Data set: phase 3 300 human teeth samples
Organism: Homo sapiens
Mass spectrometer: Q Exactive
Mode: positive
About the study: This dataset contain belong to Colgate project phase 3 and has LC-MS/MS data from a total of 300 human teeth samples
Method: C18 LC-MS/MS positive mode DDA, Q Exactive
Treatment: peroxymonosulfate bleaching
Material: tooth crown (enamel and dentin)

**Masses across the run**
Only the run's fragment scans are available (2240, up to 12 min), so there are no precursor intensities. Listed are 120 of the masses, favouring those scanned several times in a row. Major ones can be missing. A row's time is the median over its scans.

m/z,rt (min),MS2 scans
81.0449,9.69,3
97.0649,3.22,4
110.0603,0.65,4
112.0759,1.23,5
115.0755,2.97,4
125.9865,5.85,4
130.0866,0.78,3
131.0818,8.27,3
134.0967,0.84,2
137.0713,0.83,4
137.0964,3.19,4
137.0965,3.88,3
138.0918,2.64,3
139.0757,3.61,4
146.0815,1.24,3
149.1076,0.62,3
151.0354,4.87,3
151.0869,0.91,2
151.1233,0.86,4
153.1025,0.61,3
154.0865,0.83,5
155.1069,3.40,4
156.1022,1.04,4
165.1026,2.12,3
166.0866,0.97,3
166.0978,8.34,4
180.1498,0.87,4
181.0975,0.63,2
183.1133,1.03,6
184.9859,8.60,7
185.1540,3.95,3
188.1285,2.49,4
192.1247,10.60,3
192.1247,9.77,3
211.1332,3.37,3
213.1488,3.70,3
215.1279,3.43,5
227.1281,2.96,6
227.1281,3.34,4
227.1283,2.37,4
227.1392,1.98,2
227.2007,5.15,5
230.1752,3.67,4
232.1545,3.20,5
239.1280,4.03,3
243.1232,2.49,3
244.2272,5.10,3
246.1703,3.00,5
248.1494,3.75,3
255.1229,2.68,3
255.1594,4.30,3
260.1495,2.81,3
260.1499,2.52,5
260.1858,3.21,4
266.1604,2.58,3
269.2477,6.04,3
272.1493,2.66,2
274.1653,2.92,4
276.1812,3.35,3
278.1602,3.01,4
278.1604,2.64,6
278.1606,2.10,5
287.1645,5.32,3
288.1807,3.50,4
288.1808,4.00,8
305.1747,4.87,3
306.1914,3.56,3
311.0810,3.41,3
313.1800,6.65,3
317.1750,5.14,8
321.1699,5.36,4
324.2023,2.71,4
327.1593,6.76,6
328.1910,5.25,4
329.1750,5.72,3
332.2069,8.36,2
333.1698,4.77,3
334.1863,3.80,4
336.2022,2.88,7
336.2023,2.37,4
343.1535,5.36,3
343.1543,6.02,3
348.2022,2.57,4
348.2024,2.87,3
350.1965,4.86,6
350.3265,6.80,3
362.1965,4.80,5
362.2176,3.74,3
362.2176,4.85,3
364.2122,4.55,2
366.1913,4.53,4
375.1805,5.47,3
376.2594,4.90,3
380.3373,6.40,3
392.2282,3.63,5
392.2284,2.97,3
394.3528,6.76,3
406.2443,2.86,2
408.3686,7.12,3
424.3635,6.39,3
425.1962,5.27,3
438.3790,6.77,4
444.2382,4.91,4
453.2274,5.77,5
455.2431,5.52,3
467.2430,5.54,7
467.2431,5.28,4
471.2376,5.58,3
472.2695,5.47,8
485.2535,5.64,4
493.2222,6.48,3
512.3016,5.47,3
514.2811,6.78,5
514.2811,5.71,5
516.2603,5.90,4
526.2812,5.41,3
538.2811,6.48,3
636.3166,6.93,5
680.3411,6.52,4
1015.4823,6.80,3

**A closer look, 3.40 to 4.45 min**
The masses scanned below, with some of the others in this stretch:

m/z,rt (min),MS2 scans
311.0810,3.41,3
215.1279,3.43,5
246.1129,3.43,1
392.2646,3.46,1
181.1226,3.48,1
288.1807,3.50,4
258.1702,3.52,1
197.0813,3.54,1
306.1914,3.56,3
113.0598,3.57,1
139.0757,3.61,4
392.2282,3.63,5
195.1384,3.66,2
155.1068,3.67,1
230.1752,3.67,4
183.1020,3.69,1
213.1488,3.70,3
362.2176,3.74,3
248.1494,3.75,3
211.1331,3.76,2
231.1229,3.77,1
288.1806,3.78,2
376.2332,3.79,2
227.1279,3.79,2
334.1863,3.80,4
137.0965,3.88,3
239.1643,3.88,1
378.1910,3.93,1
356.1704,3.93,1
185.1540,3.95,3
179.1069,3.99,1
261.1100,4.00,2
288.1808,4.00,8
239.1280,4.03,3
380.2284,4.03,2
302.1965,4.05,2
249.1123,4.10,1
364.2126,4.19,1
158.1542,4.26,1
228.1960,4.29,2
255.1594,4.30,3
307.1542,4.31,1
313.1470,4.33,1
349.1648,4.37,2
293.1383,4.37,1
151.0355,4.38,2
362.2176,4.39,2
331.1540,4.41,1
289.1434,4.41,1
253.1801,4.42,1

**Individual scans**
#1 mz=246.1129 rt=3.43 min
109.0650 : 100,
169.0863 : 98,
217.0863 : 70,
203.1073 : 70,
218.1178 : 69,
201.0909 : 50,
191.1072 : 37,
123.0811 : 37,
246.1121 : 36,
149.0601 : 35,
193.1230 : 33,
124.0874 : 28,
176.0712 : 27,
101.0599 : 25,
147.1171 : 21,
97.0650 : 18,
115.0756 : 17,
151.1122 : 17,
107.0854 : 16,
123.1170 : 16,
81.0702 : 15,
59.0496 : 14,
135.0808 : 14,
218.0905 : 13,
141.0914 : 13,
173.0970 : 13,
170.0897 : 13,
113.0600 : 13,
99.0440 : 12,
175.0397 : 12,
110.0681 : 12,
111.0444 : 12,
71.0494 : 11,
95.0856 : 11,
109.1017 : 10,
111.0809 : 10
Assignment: Ion formula C14H16NO3+; adduct and structure open.
Peaks:
- 246.1121 precursor
- 218.1178 C13H16NO2+
- 217.0863 C13H13O3+
- 203.1073 C13H15O2+
- 201.0909 C13H13O2+
- 191.1072 C12H15O2+
- 176.0712 C10H10NO2+
- 175.0397 C10H7O3+
- 173.0970 C12H13O+
- 169.0863 C9H13O3+
- 149.0601 C9H9O2+
- 147.1171 C11H15+
- 141.0914 C8H13O2+
- 135.0808 C9H11O+
- 115.0756 C6H11O2+
- 113.0600 C6H9O2+
- 111.0809 C7H11O+
- 111.0444 C6H7O2+
- 109.1017 C8H13+
- 109.0650 C7H9O+
- 107.0854 C8H11+
- 101.0599 C5H9O2+
- 99.0440 C5H7O2+
- 97.0650 C6H9O+
- 95.0856 C7H11+
- 81.0702 C6H9+
- 71.0494 C4H7O+
- 59.0496 C3H7O+

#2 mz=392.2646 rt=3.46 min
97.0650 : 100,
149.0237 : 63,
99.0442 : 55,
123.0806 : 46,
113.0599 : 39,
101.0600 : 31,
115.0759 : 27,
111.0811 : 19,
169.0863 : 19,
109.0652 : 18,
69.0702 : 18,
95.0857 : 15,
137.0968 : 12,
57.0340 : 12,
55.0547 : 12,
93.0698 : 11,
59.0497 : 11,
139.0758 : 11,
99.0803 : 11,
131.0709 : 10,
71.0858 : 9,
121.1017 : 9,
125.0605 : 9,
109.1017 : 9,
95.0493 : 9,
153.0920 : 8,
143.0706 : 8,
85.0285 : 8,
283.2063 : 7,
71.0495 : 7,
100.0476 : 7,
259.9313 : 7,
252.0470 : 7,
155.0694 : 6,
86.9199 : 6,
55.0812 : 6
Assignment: C19H38NO7+; most likely C19H34O7 as [M+NH4]+. No structure assigned.
Peaks:
- 169.0863 C9H13O3+
- 153.0920 C9H13O2+
- 149.0237 C8H5O3+
- 143.0706 C7H11O3+
- 139.0758 C8H11O2+
- 137.0968 C9H13O+
- 131.0709 C6H11O3+
- 125.0605 C7H9O2+
- 121.1017 C9H13+
- 115.0759 C6H11O2+
- 113.0599 C6H9O2+
- 111.0811 C7H11O+
- 109.1017 C8H13+
- 109.0652 C7H9O+
- 101.0600 C5H9O2+
- 99.0803 C6H11O+
- 99.0442 C5H7O2+
- 97.0650 C6H9O+
- 95.0857 C7H11+
- 95.0493 C6H7O+
- 93.0698 C7H9+
- 85.0285 C4H5O2+
- 71.0858 C5H11+
- 71.0495 C4H7O+
- 69.0702 C5H9+
- 59.0497 C3H7O+
- 57.0340 C3H5O+
- 55.0547 C4H7+

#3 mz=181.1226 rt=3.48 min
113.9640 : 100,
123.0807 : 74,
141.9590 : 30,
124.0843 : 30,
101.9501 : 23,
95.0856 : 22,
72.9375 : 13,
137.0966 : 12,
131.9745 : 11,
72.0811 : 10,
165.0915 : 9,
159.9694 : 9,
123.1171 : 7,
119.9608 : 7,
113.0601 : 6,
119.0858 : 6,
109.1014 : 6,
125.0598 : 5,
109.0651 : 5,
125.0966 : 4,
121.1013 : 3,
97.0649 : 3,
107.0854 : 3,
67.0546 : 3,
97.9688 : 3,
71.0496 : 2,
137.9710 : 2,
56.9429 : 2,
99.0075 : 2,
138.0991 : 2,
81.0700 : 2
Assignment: Ion formula C11H17O2+; adduct and structure open. A better scan would help confirm this. Some main peaks are unassigned, so the spectrum may be mixed.

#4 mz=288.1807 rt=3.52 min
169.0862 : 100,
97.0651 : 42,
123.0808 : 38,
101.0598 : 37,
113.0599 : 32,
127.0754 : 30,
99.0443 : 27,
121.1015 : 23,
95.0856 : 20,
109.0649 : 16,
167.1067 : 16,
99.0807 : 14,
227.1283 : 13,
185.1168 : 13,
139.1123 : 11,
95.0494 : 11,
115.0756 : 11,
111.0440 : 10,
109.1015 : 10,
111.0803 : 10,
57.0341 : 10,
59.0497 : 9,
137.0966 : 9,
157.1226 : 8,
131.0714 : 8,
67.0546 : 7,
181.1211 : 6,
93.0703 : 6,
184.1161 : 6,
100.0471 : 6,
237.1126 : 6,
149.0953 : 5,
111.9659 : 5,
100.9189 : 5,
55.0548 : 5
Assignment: C14H26NO5+; most likely C14H22O5 as [M+NH4]+. No structure assigned.
Peaks:
- 227.1283 C12H19O4+
- 185.1168 C10H17O3+
- 169.0862 C9H13O3+
- 167.1067 C10H15O2+
- 157.1226 C9H17O2+
- 139.1123 C9H15O+
- 137.0966 C9H13O+
- 131.0714 C6H11O3+
- 127.0754 C7H11O2+
- 121.1015 C9H13+
- 115.0756 C6H11O2+
- 113.0599 C6H9O2+
- 111.0803 C7H11O+
- 111.0440 C6H7O2+
- 109.1015 C8H13+
- 109.0649 C7H9O+
- 101.0598 C5H9O2+
- 99.0807 C6H11O+
- 99.0443 C5H7O2+
- 97.0651 C6H9O+
- 95.0856 C7H11+
- 95.0494 C6H7O+
- 93.0703 C7H9+
- 67.0546 C5H7+
- 59.0497 C3H7O+
- 57.0341 C3H5O+
- 55.0548 C4H7+

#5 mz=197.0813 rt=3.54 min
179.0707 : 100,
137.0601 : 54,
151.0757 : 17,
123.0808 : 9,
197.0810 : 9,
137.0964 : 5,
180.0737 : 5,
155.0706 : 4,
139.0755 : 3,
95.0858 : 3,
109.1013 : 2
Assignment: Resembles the [M+H]+ spectrum of 1H-2-benzopyran-1-one, 6,8-dihydroxy-3-methyl- (Cc1cc2cc(O)cc(O)c2c(=O)o1, m/z 193.0495); the precursor differs by +H4. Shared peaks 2, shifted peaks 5. Ion C10H13O4+, neutral C10H12O4. The link is tentative.
Peaks:
- 197.0810 precursor
- 179.0707 C10H11O3+
- 155.0706 C8H11O3+
- 151.0757 C9H11O2+
- 137.0601 C8H9O2+

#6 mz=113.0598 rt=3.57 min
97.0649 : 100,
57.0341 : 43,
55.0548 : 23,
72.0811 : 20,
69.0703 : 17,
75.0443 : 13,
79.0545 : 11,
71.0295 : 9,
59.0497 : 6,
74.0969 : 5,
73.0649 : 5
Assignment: Ion formula C6H9O2+; adduct and structure open.

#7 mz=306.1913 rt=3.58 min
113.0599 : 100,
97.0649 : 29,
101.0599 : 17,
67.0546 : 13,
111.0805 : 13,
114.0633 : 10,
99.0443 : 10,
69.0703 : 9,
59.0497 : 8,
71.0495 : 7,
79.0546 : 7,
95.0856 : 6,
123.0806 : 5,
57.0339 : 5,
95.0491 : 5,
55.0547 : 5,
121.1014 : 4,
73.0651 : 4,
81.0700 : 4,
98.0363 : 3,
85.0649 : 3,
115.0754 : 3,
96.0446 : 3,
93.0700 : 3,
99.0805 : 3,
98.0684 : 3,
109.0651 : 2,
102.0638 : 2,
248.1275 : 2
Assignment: C14H28NO6+; most likely C14H24O6 as [M+NH4]+. No structure assigned.
Peaks:
- 113.0599 C6H9O2+
- 111.0805 C7H11O+
- 101.0599 C5H9O2+
- 99.0443 C5H7O2+
- 97.0649 C6H9O+
- 95.0856 C7H11+
- 95.0491 C6H7O+
- 79.0546 C6H7+
- 71.0495 C4H7O+
- 69.0703 C5H9+
- 67.0546 C5H7+
- 59.0497 C3H7O+
- 57.0339 C3H5O+
- 55.0547 C4H7+

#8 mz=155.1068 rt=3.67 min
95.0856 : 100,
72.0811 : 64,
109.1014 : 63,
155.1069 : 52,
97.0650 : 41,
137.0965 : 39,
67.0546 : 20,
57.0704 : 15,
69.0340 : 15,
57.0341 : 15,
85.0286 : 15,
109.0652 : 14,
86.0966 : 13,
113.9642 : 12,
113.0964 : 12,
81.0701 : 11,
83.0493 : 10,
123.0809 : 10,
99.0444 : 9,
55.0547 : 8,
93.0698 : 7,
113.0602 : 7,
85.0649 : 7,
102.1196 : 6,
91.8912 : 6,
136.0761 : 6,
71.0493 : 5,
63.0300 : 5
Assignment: Neutral losses: H2O to 137.0965, CH2O2 to 109.1014, C2H6O to 109.0652, C2H4O2 to 95.0856. By mass alone: 137.0965 C9H13O+, 113.0964 C7H13O+, 113.0602 C6H9O2+, 109.1014 C8H13+, 109.0652 C7H9O+, 99.0444 C5H7O2+, 97.0650 C6H9O+, 95.0856 C7H11+, 93.0698 C7H9+, 86.0966 C5H12N+, 85.0649 C5H9O+, 85.0286 C4H5O2+, 83.0493 C5H7O+, 81.0701 C6H9+, 71.0493 C4H7O+, 69.0340 C4H5O+, 67.0546 C5H7+, 57.0704 C4H9+, 57.0341 C3H5O+, 55.0547 C4H7+. Formula: undetermined. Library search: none.

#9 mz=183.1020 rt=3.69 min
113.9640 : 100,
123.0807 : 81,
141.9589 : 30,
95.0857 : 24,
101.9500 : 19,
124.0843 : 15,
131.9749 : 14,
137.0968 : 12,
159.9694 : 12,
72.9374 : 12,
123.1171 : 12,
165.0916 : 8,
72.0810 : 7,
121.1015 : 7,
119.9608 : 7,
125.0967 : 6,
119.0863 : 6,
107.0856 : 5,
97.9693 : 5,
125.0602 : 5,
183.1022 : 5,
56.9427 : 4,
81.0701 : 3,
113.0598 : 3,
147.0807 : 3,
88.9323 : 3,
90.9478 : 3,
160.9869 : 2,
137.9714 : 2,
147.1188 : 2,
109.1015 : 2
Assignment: C10H15O3+; most likely C10H14O3 as [M+H]+. No structure assigned. Some main peaks are unassigned, so the spectrum may be mixed.

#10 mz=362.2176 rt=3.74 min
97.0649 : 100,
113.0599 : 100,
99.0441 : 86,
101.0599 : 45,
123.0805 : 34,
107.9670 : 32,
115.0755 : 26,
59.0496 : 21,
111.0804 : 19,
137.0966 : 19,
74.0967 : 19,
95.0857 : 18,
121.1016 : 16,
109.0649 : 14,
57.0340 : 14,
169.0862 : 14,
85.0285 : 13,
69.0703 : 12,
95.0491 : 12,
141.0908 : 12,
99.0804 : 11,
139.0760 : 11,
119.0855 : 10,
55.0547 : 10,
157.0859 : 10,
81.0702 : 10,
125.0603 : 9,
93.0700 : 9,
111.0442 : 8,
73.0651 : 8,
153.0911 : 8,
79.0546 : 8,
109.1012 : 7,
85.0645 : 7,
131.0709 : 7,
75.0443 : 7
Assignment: C17H32NO7+; most likely C17H28O7 as [M+NH4]+. No structure assigned.
Peaks:
- 169.0862 C9H13O3+
- 157.0859 C8H13O3+
- 153.0911 C9H13O2+
- 141.0908 C8H13O2+
- 139.0760 C8H11O2+
- 137.0966 C9H13O+
- 131.0709 C6H11O3+
- 125.0603 C7H9O2+
- 121.1016 C9H13+
- 119.0855 C9H11+
- 115.0755 C6H11O2+
- 113.0599 C6H9O2+
- 111.0804 C7H11O+
- 111.0442 C6H7O2+
- 109.1012 C8H13+
- 109.0649 C7H9O+
- 101.0599 C5H9O2+
- 99.0804 C6H11O+
- 99.0441 C5H7O2+
- 97.0649 C6H9O+
- 95.0857 C7H11+
- 95.0491 C6H7O+
- 93.0700 C7H9+
- 85.0645 C5H9O+
- 85.0285 C4H5O2+
- 81.0702 C6H9+
- 79.0546 C6H7+
- 75.0443 C3H7O2+
- 73.0651 C4H9O+
- 69.0703 C5H9+
- 59.0496 C3H7O+
- 57.0340 C3H5O+
- 55.0547 C4H7+

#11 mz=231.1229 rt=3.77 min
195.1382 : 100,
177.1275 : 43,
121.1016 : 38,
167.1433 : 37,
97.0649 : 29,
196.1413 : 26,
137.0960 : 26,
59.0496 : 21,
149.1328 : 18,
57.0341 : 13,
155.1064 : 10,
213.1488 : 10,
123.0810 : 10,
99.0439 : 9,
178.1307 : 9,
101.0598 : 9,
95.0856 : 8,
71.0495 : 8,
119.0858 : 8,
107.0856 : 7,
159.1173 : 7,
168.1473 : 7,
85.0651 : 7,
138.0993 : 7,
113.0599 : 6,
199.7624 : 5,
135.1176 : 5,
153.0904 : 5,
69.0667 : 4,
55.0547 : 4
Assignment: Ion formula C11H19O5+; adduct and structure open. Another ion of the same compound would help confirm this.

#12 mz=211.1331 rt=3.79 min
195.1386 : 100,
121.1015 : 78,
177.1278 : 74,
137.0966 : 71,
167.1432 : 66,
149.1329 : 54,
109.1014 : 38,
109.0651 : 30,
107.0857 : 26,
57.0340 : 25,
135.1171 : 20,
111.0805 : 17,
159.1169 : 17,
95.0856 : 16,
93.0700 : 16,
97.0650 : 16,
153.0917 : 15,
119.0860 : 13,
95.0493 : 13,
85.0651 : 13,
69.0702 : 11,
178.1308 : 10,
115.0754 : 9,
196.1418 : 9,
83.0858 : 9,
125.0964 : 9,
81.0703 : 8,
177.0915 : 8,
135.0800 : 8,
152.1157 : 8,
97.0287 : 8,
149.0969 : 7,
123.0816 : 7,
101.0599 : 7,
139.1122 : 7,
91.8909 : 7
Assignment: Ion formula C12H19O3+; adduct and structure open.
Peaks:
- 177.0915 C11H13O2+
- 167.1432 C11H19O+
- 153.0917 C9H13O2+
- 149.1329 C11H17+
- 149.0969 C10H13O+
- 139.1122 C9H15O+
- 137.0966 C9H13O+
- 135.1171 C10H15+
- 135.0800 C9H11O+
- 125.0964 C8H13O+
- 121.1015 C9H13+
- 119.0860 C9H11+
- 115.0754 C6H11O2+
- 111.0805 C7H11O+
- 109.1014 C8H13+
- 109.0651 C7H9O+
- 107.0857 C8H11+
- 101.0599 C5H9O2+
- 97.0650 C6H9O+
- 97.0287 C5H5O2+
- 95.0856 C7H11+
- 95.0493 C6H7O+
- 93.0700 C7H9+
- 85.0651 C5H9O+
- 83.0858 C6H11+
- 81.0703 C6H9+
- 69.0702 C5H9+
- 57.0340 C3H5O+

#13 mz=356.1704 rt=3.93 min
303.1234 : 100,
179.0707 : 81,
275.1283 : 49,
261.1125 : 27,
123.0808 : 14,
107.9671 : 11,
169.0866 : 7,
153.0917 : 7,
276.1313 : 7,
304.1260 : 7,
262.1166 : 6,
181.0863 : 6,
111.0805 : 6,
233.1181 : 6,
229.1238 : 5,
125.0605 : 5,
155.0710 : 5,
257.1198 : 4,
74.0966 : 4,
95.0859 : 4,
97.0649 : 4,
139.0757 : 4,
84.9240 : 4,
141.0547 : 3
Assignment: C17H26NO7+; most likely C17H22O7 as [M+NH4]+. No structure assigned.
Peaks:
- 303.1234 C17H19O5+
- 275.1283 C16H19O4+
- 261.1125 C15H17O4+
- 233.1181 C14H17O3+
- 229.1238 C15H17O2+
- 181.0863 C10H13O3+
- 179.0707 C10H11O3+
- 169.0866 C9H13O3+
- 155.0710 C8H11O3+
- 153.0917 C9H13O2+
- 125.0605 C7H9O2+
- 111.0805 C7H11O+
- 95.0859 C7H11+

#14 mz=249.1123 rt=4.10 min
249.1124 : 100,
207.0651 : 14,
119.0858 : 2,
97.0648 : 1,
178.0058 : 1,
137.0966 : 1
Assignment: Ion formula C14H17O4+; adduct and structure open.
Peaks:
- 249.1124 precursor
- 207.0651 C11H11O4+
- 137.0966 C9H13O+
- 119.0858 C9H11+
- 97.0648 C6H9O+

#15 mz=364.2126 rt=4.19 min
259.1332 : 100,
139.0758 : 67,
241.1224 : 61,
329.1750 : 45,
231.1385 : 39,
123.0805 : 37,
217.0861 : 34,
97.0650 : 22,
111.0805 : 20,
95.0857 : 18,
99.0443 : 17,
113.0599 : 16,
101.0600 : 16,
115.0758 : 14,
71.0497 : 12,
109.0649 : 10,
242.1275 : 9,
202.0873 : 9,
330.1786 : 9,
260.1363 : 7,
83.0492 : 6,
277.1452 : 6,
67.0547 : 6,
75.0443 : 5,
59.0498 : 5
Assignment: C20H30NO5+; most likely C20H26O5 as [M+NH4]+. No structure assigned.
Peaks:
- 329.1750 C20H25O4+
- 259.1332 C16H19O3+
- 231.1385 C15H19O2+
- 217.0861 C13H13O3+
- 202.0873 C12H12NO2+
- 139.0758 C8H11O2+
- 115.0758 C6H11O2+
- 113.0599 C6H9O2+
- 111.0805 C7H11O+
- 109.0649 C7H9O+
- 101.0600 C5H9O2+
- 99.0443 C5H7O2+
- 97.0650 C6H9O+
- 95.0857 C7H11+
- 83.0492 C5H7O+
- 75.0443 C3H7O2+
- 71.0497 C4H7O+
- 67.0547 C5H7+
- 59.0498 C3H7O+

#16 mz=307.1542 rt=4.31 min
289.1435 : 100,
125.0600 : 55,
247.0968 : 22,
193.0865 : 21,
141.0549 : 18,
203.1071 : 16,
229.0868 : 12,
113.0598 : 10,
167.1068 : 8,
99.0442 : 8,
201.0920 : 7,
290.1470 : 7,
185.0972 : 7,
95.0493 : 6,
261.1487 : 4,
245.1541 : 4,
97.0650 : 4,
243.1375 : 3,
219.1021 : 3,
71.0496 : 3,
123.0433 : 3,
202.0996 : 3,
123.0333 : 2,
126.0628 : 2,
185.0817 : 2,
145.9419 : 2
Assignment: C17H23O5+; most likely C17H22O5 as [M+H]+. No structure assigned.
Peaks:
- 289.1435 C17H21O4+
- 261.1487 C16H21O3+
- 247.0968 C14H15O4+
- 245.1541 C16H21O2+
- 229.0868 C14H13O3+
- 203.1071 C13H15O2+
- 201.0920 C13H13O2+
- 193.0865 C11H13O3+
- 185.0972 C13H13O+
- 167.1068 C10H15O2+
- 141.0549 C7H9O3+
- 125.0600 C7H9O2+
- 113.0598 C6H9O2+
- 99.0442 C5H7O2+
- 95.0493 C6H7O+

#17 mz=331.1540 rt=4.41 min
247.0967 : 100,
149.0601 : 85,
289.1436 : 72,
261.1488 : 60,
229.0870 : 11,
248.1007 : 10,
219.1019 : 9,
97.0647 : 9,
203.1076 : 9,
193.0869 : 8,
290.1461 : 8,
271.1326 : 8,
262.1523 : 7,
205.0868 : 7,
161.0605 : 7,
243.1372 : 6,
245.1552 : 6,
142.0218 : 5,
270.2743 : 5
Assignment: Ion formula C19H23O5+; adduct and structure open.
Peaks:
- 289.1436 C17H21O4+
- 271.1326 C17H19O3+
- 261.1488 C16H21O3+
- 247.0967 C14H15O4+
- 229.0870 C14H13O3+
- 219.1019 C13H15O3+
- 205.0868 C12H13O3+
- 203.1076 C13H15O2+
- 193.0869 C11H13O3+
- 161.0605 C10H9O2+
- 149.0601 C9H9O2+
- 97.0647 C6H9O+

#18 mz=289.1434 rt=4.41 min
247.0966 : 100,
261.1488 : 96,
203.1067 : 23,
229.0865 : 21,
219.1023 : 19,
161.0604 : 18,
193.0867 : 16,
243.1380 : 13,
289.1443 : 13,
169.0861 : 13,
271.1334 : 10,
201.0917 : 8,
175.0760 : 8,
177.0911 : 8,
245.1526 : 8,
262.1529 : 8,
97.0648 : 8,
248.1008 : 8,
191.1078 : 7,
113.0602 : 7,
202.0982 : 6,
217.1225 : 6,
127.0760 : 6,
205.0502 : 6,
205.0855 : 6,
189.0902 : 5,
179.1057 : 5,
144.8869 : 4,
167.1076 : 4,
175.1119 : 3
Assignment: Ion formula C17H21O4+; adduct and structure open.
Peaks:
- 289.1443 precursor
- 271.1334 C17H19O3+
- 261.1488 C16H21O3+
- 247.0966 C14H15O4+
- 243.1380 C16H19O2+
- 229.0865 C14H13O3+
- 219.1023 C13H15O3+
- 217.1225 C14H17O2+
- 205.0855 C12H13O3+
- 205.0502 C11H9O4+
- 203.1067 C13H15O2+
- 201.0917 C13H13O2+
- 193.0867 C11H13O3+
- 191.1078 C12H15O2+
- 177.0911 C11H13O2+
- 175.0760 C11H11O2+
- 169.0861 C9H13O3+
- 161.0604 C10H9O2+
- 127.0760 C7H11O2+
- 113.0602 C6H9O2+
- 97.0648 C6H9O+

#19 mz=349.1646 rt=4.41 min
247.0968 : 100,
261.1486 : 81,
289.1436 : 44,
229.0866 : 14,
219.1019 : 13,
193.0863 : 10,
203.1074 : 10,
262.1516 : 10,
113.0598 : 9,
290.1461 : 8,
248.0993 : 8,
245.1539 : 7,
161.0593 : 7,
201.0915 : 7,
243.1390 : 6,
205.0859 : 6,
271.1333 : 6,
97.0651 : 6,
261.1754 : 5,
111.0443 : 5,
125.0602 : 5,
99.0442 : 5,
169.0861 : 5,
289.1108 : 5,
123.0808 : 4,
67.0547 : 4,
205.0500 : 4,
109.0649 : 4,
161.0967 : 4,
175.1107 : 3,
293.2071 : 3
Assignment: C19H25O6+; most likely C19H24O6 as [M+H]+. No structure assigned.
Peaks:
- 289.1436 C17H21O4+
- 271.1333 C17H19O3+
- 261.1486 C16H21O3+
- 247.0968 C14H15O4+
- 245.1539 C16H21O2+
- 243.1390 C16H19O2+
- 229.0866 C14H13O3+
- 219.1019 C13H15O3+
- 205.0859 C12H13O3+
- 203.1074 C13H15O2+
- 201.0915 C13H13O2+
- 193.0863 C11H13O3+
- 169.0861 C9H13O3+
- 161.0593 C10H9O2+
- 125.0602 C7H9O2+
- 113.0598 C6H9O2+
- 111.0443 C6H7O2+
- 99.0442 C5H7O2+
- 97.0651 C6H9O+

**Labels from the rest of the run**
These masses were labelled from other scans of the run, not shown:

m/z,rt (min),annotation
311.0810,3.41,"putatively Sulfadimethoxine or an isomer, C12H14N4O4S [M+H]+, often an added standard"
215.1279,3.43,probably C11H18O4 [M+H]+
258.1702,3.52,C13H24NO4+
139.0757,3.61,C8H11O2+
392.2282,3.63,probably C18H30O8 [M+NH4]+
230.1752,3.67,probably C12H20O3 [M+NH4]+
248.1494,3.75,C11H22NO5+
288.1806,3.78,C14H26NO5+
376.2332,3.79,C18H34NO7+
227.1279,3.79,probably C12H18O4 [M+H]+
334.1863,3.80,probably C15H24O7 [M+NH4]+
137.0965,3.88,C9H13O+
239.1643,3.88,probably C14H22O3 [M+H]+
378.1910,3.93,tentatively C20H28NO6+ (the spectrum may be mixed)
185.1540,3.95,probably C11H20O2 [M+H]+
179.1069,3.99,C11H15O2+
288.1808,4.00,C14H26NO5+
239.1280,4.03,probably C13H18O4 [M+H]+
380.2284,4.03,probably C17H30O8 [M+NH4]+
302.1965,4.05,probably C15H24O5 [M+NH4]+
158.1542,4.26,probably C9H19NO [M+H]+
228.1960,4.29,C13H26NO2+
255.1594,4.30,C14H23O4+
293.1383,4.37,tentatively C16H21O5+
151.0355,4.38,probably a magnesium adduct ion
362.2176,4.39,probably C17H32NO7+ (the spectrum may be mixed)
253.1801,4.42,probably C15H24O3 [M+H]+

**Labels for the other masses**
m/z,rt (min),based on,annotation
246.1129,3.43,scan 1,C14H16NO3+
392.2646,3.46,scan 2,probably C19H34O7 [M+NH4]+
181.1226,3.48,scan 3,probably C11H17O2+ (the spectrum may be mixed)
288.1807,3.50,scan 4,probably C14H22O5 [M+NH4]+
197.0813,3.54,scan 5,probably C10H12O4 [M+H]+
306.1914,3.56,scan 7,probably C14H24O6 [M+NH4]+
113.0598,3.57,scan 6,probably C6H9O2+
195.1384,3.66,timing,probably [M+H-H2O]+ of the molecule that gives 230.1752 (C12H20O3)
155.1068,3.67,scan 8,unknown
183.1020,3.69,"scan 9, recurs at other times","probably C10H14O3 [M+H]+ (the spectrum may be mixed) (perhaps background, or a peak's tail)"
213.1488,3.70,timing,probably [M+H]+ of the molecule that gives 230.1752 (C12H20O3)
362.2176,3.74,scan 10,probably C17H28O7 [M+NH4]+
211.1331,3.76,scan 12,C12H19O3+
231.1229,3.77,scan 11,probably C11H19O5+
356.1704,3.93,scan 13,probably C17H22O7 [M+NH4]+
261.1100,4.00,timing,probably [M+Na]+ of the molecule that gives 239.1280 (C13H18O4)
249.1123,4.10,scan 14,C14H17O4+
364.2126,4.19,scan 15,probably C20H26O5 [M+NH4]+
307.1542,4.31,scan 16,probably C17H22O5 [M+H]+
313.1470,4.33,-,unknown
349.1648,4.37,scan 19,probably C19H24O6 [M+H]+
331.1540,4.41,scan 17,C19H23O5+
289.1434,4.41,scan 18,C17H21O4+

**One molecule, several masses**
- At 3.67 min, 3 masses probably come from one molecule, C12H20O3: 230.1752 [M+NH4]+, 213.1488 [M+H]+ and 195.1384 [M+H-H2O]+.
- At 4.03 min, 2 masses probably come from one molecule, C13H18O4: 239.1280 [M+H]+ and 261.1100 [M+Na]+.